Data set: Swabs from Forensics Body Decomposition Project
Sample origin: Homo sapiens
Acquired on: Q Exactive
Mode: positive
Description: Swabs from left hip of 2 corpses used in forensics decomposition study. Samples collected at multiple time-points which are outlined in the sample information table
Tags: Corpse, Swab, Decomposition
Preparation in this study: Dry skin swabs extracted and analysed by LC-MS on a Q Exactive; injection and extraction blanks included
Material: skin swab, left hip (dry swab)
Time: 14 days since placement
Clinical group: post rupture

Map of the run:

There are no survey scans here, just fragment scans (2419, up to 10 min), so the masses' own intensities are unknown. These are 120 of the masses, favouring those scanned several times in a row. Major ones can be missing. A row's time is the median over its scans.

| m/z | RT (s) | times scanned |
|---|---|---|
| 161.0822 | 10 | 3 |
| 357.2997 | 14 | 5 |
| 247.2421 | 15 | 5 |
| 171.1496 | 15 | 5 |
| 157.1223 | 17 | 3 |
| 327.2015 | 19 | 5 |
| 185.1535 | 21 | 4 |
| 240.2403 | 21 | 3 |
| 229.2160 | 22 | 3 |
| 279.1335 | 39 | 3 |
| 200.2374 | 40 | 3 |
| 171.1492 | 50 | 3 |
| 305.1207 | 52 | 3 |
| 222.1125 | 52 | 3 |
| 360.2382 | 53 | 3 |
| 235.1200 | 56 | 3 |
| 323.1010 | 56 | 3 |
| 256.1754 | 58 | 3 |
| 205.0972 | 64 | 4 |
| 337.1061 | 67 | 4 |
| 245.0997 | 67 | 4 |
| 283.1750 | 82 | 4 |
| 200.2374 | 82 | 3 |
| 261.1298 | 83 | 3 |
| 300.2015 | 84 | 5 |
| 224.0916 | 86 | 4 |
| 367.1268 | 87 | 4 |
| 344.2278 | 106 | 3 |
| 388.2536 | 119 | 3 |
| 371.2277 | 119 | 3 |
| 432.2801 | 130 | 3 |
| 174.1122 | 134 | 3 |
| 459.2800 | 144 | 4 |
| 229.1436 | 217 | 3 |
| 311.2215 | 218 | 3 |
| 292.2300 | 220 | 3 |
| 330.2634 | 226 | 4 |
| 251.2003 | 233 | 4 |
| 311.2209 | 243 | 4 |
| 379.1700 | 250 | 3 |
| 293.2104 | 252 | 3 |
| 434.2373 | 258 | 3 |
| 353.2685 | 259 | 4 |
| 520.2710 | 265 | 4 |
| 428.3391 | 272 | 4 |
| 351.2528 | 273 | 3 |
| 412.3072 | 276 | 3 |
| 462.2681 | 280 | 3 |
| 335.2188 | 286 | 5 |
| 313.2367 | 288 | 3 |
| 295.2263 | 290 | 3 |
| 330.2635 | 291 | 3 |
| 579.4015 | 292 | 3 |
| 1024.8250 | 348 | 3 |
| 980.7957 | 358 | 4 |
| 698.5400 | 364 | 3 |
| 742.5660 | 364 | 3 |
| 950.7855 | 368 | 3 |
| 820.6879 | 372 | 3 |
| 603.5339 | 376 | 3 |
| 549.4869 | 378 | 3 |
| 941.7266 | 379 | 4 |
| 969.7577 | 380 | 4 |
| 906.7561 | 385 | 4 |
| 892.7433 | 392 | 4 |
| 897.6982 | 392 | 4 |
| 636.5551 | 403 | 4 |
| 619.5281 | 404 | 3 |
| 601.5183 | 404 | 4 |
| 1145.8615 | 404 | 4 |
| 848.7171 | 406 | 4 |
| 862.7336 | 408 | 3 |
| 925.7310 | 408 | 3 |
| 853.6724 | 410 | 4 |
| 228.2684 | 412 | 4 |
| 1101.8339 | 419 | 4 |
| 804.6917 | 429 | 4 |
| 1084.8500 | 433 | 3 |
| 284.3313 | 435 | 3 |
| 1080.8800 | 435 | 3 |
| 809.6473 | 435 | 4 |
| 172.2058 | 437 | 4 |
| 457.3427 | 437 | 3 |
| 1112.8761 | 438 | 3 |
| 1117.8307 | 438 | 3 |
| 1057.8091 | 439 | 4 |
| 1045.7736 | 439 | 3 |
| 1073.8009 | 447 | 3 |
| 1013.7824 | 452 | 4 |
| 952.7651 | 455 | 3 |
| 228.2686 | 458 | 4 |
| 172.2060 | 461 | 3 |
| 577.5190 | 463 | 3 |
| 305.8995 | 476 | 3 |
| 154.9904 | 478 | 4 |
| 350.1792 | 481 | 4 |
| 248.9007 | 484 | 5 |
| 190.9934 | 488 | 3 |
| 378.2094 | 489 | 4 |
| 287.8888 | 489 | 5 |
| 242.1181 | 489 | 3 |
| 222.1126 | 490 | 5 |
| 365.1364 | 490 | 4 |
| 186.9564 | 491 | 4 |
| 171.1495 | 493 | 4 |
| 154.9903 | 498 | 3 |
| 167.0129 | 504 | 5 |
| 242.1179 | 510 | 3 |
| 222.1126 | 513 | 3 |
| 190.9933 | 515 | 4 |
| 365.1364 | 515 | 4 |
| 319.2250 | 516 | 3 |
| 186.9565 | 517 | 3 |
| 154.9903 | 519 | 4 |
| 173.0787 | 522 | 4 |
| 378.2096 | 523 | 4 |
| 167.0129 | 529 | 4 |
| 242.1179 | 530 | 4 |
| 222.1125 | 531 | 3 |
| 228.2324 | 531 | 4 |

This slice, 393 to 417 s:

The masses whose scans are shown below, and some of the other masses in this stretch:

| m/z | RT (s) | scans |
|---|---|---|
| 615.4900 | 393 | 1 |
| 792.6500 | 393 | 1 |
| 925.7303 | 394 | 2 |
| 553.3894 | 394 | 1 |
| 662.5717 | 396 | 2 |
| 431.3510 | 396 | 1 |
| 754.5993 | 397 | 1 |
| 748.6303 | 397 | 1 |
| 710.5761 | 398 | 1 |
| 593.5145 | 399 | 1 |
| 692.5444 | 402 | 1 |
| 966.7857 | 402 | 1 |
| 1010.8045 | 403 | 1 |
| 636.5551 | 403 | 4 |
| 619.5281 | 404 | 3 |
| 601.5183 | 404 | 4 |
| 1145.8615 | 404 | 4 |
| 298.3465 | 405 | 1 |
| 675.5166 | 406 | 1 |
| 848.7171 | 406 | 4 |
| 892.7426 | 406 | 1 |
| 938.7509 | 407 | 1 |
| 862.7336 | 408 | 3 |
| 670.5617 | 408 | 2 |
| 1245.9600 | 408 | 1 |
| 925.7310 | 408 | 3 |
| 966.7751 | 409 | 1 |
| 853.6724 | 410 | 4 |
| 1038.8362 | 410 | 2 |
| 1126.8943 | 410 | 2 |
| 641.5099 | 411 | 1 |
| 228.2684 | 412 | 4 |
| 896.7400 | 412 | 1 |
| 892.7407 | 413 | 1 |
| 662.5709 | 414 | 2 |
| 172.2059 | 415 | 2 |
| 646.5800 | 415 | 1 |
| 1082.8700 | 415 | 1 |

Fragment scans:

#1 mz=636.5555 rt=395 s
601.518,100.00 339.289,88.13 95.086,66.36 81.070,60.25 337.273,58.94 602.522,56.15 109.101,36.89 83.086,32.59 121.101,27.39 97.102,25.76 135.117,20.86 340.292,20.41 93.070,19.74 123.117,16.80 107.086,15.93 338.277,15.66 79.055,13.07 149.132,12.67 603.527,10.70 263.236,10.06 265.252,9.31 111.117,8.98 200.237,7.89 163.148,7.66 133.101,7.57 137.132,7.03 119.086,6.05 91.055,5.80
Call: Lipid: DG 18:1_18:2 (C39H70O5, [M+NH4]+). Chain lengths come from the fragments; sn-positions and double-bond positions are open.
Fragment ions:
- 79.055: C6H7+
- 81.070: C6H9+
- 83.086: C6H11+
- 91.055: C7H7+
- 93.070: C7H9+
- 95.086: C7H11+
- 97.102: C7H13+
- 107.086: C8H11+
- 109.101: C8H13+
- 111.117: C8H15+
- 119.086: C9H11+
- 123.117: C9H15+
- 135.117: C10H15+
- 137.132: C10H17+
- 149.132: C11H17+
- 163.148: C12H19+
- 200.237: C13H30N+
- 263.236: C18H31O+
- 265.252: C18H33O+
- 337.273: C21H37O3+
- 339.289: C21H39O3+
- 601.518: C39H69O4+ (loss of H2O + NH3)

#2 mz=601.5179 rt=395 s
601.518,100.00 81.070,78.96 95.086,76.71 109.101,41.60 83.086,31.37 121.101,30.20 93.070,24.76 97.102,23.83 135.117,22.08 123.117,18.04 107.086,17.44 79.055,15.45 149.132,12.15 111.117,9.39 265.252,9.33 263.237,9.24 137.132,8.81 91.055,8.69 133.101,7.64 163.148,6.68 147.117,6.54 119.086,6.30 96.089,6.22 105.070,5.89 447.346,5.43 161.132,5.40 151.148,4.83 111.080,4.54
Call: Appears at about the same time as scan 1, and the two masses fit one molecule, C39H70O5, as [M+NH4]+ there and [M+H-H2O]+ here. The ion is then C39H69O4+.
Fragment ions:
- 79.055: C6H7+
- 81.070: C6H9+
- 83.086: C6H11+
- 91.055: C7H7+
- 93.070: C7H9+
- 95.086: C7H11+
- 97.102: C7H13+
- 105.070: C8H9+
- 107.086: C8H11+
- 109.101: C8H13+
- 111.080: C7H11O+
- 111.117: C8H15+
- 119.086: C9H11+
- 123.117: C9H15+
- 135.117: C10H15+
- 137.132: C10H17+
- 147.117: C11H15+
- 149.132: C11H17+
- 151.148: C11H19+
- 161.132: C12H17+
- 163.148: C12H19+
- 263.237: C18H31O+
- 265.252: C18H33O+
- 447.346: C28H47O4+
- 601.518: C39H69O4+ precursor

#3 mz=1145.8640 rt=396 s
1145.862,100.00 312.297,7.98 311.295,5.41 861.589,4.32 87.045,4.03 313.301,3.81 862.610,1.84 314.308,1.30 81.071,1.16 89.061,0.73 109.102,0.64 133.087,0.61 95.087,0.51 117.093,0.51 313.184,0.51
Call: Low-mass fragments fit 87.045 C4H7O2+. No confident formula. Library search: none.

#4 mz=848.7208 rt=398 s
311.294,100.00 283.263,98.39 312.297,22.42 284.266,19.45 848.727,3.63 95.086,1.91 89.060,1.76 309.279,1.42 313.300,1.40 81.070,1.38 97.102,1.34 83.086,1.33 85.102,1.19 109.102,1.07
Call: [M+NH4]+ of C48H94O10; probably CCCCCCCCCCCCCCCCCC(=O)OCCOCCOCCOCCOCCOCCOCCOC(=O)CCCCCCCCCCCCCCC or a near isomer. (p = 0.75). Likely class: Glycerolipids.
Fragment ions:
- 283.263: C18H35O2+
- 311.294: C20H39O2+
- 848.727: C48H98NO10+ precursor

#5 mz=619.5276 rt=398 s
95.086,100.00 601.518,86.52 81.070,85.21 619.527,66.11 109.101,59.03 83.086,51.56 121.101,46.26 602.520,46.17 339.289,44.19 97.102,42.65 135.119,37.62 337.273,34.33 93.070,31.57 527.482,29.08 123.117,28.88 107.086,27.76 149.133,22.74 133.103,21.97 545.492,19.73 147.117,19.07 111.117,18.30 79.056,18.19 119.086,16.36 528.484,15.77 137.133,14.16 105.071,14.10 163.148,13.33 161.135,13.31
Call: Comes out with scan 1, and the two masses fit one molecule, C39H70O5, as [M+NH4]+ there and [M+H]+ here. The ion is then C39H71O5+.
Fragment ions:
- 81.070: C6H9+
- 83.086: C6H11+
- 93.070: C7H9+
- 95.086: C7H11+
- 97.102: C7H13+
- 107.086: C8H11+
- 109.101: C8H13+
- 111.117: C8H15+
- 119.086: C9H11+
- 123.117: C9H15+
- 137.133: C10H17+
- 147.117: C11H15+
- 149.133: C11H17+
- 163.148: C12H19+
- 337.273: C21H37O3+
- 339.289: C21H39O3+
- 527.482: C36H63O2+ (loss of C3H8O3)
- 545.492: C36H65O3+ (loss of C3H6O2)
- 601.518: C39H69O4+ (loss of H2O)
- 619.527: C39H71O5+ precursor

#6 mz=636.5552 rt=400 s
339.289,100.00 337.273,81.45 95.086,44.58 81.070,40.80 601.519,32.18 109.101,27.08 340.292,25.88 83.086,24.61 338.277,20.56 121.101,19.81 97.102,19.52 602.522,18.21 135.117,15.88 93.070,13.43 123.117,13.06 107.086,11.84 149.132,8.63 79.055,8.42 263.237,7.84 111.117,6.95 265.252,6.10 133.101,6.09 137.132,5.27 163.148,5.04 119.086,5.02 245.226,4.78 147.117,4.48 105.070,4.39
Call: Fragments are those of a diacylglycerol. Mass fits DG 18:1_18:2, C39H70O5, as [M+NH4]+. Double-bond positions are not determined.
Fragment ions:
- 79.055: C6H7+
- 81.070: C6H9+
- 83.086: C6H11+
- 93.070: C7H9+
- 95.086: C7H11+
- 97.102: C7H13+
- 105.070: C8H9+
- 107.086: C8H11+
- 109.101: C8H13+
- 111.117: C8H15+
- 119.086: C9H11+
- 123.117: C9H15+
- 135.117: C10H15+
- 137.132: C10H17+
- 147.117: C11H15+
- 149.132: C11H17+
- 163.148: C12H19+
- 245.226: C18H29+
- 263.237: C18H31O+
- 265.252: C18H33O+
- 337.273: C21H37O3+
- 339.289: C21H39O3+
- 601.519: C39H69O4+ (loss of H2O + NH3)

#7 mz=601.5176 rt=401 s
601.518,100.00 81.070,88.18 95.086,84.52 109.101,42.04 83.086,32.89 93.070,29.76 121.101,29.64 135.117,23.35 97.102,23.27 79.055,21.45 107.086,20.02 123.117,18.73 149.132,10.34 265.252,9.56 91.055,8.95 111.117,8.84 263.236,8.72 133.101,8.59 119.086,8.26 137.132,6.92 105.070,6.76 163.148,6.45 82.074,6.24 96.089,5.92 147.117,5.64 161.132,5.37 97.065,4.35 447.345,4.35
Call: Comes out with scan 1, and together they fit one molecule, C39H70O5, as [M+NH4]+ there and [M+H-H2O]+ here. That would make the ion C39H69O4+.
Fragment ions:
- 79.055: C6H7+
- 81.070: C6H9+
- 83.086: C6H11+
- 91.055: C7H7+
- 93.070: C7H9+
- 95.086: C7H11+
- 97.065: C6H9O+
- 97.102: C7H13+
- 105.070: C8H9+
- 107.086: C8H11+
- 109.101: C8H13+
- 111.117: C8H15+
- 119.086: C9H11+
- 123.117: C9H15+
- 135.117: C10H15+
- 137.132: C10H17+
- 147.117: C11H15+
- 149.132: C11H17+
- 161.132: C12H17+
- 163.148: C12H19+
- 263.236: C18H31O+
- 265.252: C18H33O+
- 601.518: C39H69O4+ precursor

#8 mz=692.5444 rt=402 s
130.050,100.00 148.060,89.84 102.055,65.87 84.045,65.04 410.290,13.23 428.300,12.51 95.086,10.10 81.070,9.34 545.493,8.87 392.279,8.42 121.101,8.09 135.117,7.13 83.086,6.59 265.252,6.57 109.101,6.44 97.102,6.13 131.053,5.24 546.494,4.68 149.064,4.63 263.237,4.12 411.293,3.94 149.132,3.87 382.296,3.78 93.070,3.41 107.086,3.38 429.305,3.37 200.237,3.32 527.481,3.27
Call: Likely formula C41H73NO7 ([M+H]+, ion C41H74NO7+). (p = 0.79).
Fragment ions:
- 81.070: C6H9+
- 83.086: C6H11+
- 84.045: C4H6NO+
- 95.086: C7H11+
- 97.102: C7H13+
- 102.055: C4H8NO2+
- 109.101: C8H13+
- 130.050: C5H8NO3+
- 135.117: C10H15+
- 148.060: C5H10NO4+
- 263.237: C18H31O+
- 265.252: C18H33O+
- 392.279: C23H38NO4+
- 410.290: C23H40NO5+
- 428.300: C23H42NO6+
- 545.493: C36H65O3+

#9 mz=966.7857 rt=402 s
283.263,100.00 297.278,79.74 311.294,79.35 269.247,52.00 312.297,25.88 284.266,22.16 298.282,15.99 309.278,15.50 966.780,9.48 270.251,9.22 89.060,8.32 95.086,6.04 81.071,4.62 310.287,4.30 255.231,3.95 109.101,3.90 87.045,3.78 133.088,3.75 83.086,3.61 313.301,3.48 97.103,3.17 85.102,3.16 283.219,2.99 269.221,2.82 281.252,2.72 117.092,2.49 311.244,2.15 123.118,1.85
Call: Low-mass fragments fit 95.086 C7H11+, 89.060 C4H9O2+. No confident formula. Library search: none.

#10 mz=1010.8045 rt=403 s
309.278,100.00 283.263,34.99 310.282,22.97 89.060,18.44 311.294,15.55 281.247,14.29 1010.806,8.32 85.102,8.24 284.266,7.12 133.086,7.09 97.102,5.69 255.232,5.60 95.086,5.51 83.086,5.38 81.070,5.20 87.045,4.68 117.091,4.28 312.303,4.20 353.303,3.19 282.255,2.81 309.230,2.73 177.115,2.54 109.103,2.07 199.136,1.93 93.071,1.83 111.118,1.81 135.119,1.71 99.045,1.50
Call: Low-mass fragments fit 97.102 C7H13+, 95.086 C7H11+, 89.060 C4H9O2+, 85.102 C6H13+, 83.086 C6H11+, 81.070 C6H9+. Often a marker: 89.060 (polyethylene glycol unit); isomers are possible. No confident formula. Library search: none.

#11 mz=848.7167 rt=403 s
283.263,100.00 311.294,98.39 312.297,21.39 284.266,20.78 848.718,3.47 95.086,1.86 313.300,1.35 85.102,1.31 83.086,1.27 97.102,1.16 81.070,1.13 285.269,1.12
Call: [M+NH4]+ of C48H94O10; probably CCCCCCCCCCCCCCCCCC(=O)OCCOCCOCCOCCOCCOCCOCCOC(=O)CCCCCCCCCCCCCCC or a near isomer. (p = 0.75). Likely class: Glycerolipids.
Fragment ions:
- 283.263: C18H35O2+
- 311.294: C20H39O2+
- 848.718: C48H98NO10+ precursor

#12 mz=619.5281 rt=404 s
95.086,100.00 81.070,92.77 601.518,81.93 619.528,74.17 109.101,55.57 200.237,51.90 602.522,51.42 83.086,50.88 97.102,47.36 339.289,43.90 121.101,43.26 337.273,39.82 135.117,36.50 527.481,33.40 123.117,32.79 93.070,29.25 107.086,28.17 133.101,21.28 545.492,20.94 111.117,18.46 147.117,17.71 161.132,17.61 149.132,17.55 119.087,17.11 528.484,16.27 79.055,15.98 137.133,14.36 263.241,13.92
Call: Elutes with scan 1, and the two masses fit one molecule, C39H70O5, as [M+NH4]+ there and [M+H]+ here. So this ion is probably C39H71O5+.
Fragment ions:
- 79.055: C6H7+
- 81.070: C6H9+
- 83.086: C6H11+
- 93.070: C7H9+
- 95.086: C7H11+
- 97.102: C7H13+
- 107.086: C8H11+
- 109.101: C8H13+
- 111.117: C8H15+
- 123.117: C9H15+
- 135.117: C10H15+
- 137.133: C10H17+
- 147.117: C11H15+
- 149.132: C11H17+
- 161.132: C12H17+
- 337.273: C21H37O3+
- 339.289: C21H39O3+
- 527.481: C36H63O2+ (loss of C3H8O3)
- 545.492: C36H65O3+ (loss of C3H6O2)
- 601.518: C39H69O4+ (loss of H2O)
- 619.528: C39H71O5+ precursor

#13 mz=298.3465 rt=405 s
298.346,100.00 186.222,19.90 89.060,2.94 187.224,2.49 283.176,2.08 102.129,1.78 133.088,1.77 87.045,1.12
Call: Best ion formula, uncertain: C20H44N+. (p = 0.66). Likely class: Organonitrogen compounds.
Fragment ions:
- 186.222: C12H28N+
- 298.346: C20H44N+ precursor

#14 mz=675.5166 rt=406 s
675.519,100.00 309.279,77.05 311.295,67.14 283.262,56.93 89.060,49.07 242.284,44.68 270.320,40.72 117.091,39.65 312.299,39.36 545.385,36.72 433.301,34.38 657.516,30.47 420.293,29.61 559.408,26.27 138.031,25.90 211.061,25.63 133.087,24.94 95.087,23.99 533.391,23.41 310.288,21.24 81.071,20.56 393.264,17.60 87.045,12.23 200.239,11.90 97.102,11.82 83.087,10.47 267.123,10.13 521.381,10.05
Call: Best ion formula, uncertain: C39H72NaO7+.
Fragment ions:
- 81.071: C6H9+
- 87.045: C4H7O2+
- 97.102: C7H13+
- 117.091: C6H13O2+
- 138.031: C7H6O3+•
- 211.061: C10H11O5+
- 267.123: C14H19O5+
- 283.262: C18H35O2+
- 311.295: C20H39O2+
- 521.381: C29H54NaO6+
- 545.385: C31H54NaO6+
- 675.519: C39H72NaO7+ precursor

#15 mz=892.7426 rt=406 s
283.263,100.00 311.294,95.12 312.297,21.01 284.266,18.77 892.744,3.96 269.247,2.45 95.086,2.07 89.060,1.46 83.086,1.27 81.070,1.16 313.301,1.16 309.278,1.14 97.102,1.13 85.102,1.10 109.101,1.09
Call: [M+NH4]+ of C50H98O11; probably CCCCCCCCCCCCCCCCCC(=O)OCCOCCOCCOCCOCCOCCOCCOCCOC(=O)CCCCCCCCCCCCCCC or a near isomer. (p = 0.75). Likely class: Glycerolipids.
Fragment ions:
- 283.263: C18H35O2+
- 311.294: C20H39O2+
- 892.744: C50H102NO11+ precursor

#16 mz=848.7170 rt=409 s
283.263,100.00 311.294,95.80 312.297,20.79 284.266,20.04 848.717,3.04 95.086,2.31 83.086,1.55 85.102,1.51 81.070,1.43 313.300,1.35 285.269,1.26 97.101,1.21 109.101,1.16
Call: [M+NH4]+ of C48H94O10; probably CCCCCCCCCCCCCCCCCC(=O)OCCOCCOCCOCCOCCOCCOCCOC(=O)CCCCCCCCCCCCCCC or a near isomer. (p = 0.75). Likely class: Glycerolipids.
Fragment ions:
- 283.263: C18H35O2+
- 311.294: C20H39O2+
- 848.717: C48H98NO10+ precursor

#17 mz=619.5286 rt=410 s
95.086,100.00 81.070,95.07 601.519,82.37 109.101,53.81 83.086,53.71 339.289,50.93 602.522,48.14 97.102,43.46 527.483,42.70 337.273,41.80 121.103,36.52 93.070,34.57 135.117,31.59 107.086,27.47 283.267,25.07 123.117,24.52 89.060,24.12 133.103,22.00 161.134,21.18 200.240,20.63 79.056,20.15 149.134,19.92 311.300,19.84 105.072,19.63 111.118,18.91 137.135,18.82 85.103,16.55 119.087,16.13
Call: This mass peaks at the same time as that of scan 1, and the two masses fit one molecule, C39H70O5, as [M+NH4]+ there and [M+H]+ here. That would make the ion C39H71O5+.
Fragment ions:
- 81.070: C6H9+
- 83.086: C6H11+
- 93.070: C7H9+
- 95.086: C7H11+
- 97.102: C7H13+
- 107.086: C8H11+
- 109.101: C8H13+
- 123.117: C9H15+
- 135.117: C10H15+
- 337.273: C21H37O3+
- 339.289: C21H39O3+
- 527.483: C36H63O2+ (loss of C3H8O3)
- 601.519: C39H69O4+ (loss of H2O)

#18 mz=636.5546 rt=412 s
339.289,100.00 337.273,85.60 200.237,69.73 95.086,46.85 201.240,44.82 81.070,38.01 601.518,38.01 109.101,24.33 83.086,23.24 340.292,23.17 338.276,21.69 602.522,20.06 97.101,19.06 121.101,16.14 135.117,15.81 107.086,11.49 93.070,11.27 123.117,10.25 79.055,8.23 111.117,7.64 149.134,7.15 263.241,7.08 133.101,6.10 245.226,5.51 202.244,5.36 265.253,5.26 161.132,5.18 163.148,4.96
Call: Ion formula C39H74NO5+; adduct and structure open. (p = 1.00). Likely class: Glycerolipids.
Fragment ions:
- 79.055: C6H7+
- 81.070: C6H9+
- 83.086: C6H11+
- 93.070: C7H9+
- 95.086: C7H11+
- 97.101: C7H13+
- 107.086: C8H11+
- 109.101: C8H13+
- 111.117: C8H15+
- 123.117: C9H15+
- 135.117: C10H15+
- 161.132: C12H17+
- 163.148: C12H19+
- 200.237: C13H30N+
- 245.226: C18H29+
- 265.253: C18H33O+
- 337.273: C21H37O3+
- 339.289: C21H39O3+
- 601.518: C39H69O4+ (loss of H2O + NH3)

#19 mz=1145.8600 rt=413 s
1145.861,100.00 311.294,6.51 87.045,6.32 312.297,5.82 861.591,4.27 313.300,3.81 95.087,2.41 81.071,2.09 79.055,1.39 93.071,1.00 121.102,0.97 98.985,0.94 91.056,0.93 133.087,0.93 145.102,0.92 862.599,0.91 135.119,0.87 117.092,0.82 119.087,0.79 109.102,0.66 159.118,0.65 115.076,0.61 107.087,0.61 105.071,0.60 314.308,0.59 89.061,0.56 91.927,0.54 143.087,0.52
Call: Low-mass fragments fit 145.102 C11H13+, 115.076 C6H11O2+, 109.102 C8H13+, 87.045 C4H7O2+, 79.055 C6H7+. No confident formula. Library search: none.

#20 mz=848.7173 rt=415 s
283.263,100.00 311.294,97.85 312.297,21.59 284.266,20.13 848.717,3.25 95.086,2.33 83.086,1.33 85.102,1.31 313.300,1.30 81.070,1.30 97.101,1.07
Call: [M+NH4]+ of C48H94O10; probably CCCCCCCCCCCCCCCCCC(=O)OCCOCCOCCOCCOCCOCCOCCOC(=O)CCCCCCCCCCCCCCC or a near isomer. (p = 0.75).
Fragment ions:
- 283.263: C18H35O2+
- 311.294: C20H39O2+
- 848.717: C48H98NO10+ precursor

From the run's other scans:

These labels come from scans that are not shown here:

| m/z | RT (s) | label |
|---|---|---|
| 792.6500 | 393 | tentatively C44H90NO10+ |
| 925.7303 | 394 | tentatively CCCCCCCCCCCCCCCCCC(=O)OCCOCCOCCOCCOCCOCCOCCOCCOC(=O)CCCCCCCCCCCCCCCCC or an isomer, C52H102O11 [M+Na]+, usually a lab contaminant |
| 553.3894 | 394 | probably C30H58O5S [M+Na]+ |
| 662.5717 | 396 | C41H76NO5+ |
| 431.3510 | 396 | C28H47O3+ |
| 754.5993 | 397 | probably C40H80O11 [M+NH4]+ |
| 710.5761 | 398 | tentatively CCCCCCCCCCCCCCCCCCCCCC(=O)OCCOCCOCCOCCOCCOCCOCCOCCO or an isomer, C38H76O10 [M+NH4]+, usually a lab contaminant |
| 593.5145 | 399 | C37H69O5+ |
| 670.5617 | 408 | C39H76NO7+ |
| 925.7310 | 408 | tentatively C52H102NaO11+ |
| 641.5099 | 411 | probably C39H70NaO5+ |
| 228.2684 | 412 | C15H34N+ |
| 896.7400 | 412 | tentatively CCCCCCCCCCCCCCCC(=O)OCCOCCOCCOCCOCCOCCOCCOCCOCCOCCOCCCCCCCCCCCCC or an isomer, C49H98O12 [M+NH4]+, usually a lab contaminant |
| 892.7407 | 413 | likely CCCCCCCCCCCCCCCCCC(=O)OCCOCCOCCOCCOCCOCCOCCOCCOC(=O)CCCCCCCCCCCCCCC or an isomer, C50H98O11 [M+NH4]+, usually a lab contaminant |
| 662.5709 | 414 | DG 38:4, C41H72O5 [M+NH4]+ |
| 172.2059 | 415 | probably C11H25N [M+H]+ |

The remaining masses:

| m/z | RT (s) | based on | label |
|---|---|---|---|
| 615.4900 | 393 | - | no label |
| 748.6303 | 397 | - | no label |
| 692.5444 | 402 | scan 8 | probably C41H73NO7 [M+H]+ |
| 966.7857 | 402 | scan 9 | no label |
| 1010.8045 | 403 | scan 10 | no label |
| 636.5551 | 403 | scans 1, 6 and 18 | DG 18:1_18:2, C39H70O5 [M+NH4]+ |
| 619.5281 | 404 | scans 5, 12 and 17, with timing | probably [M+H]+ of the molecule that gives 636.5551 (DG 18:1_18:2) |
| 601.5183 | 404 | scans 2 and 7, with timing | probably [M+H-H2O]+ of the molecule that gives 636.5551 (DG 18:1_18:2) |
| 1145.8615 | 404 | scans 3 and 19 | no label |
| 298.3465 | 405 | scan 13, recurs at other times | tentatively C20H44N+ (perhaps background, or a peak's tail) |
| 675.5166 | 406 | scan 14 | tentatively C39H72NaO7+ |
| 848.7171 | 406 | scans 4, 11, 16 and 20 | likely CCCCCCCCCCCCCCCCCC(=O)OCCOCCOCCOCCOCCOCCOCCOC(=O)CCCCCCCCCCCCCCC or an isomer, C48H94O10 [M+NH4]+, usually a lab contaminant |
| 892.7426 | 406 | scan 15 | likely CCCCCCCCCCCCCCCCCC(=O)OCCOCCOCCOCCOCCOCCOCCOCCOC(=O)CCCCCCCCCCCCCCC or an isomer, C50H98O11 [M+NH4]+, usually a lab contaminant |
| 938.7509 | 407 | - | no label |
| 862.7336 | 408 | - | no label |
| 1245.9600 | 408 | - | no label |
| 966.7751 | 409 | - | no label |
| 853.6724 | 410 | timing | probably [M+Na]+ of the molecule that gives 848.7171 (C48H94O10), usually a lab contaminant |
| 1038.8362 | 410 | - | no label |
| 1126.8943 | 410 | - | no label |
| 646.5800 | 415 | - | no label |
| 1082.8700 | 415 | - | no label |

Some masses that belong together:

- At 403 s, 3 masses probably come from one molecule, DG 18:1_18:2 (C39H70O5): 636.5551 [M+NH4]+, 619.5281 [M+H]+ and 601.5183 [M+H-H2O]+.
- At 406 s, 2 masses probably come from one molecule, likely CCCCCCCCCCCCCCCCCC(=O)OCCOCCOCCOCCOCCOCCOCCOC(=O)CCCCCCCCCCCCCCC or an isomer (C48H94O10), usually a lab contaminant: 848.7171 [M+NH4]+ and 853.6724 [M+Na]+.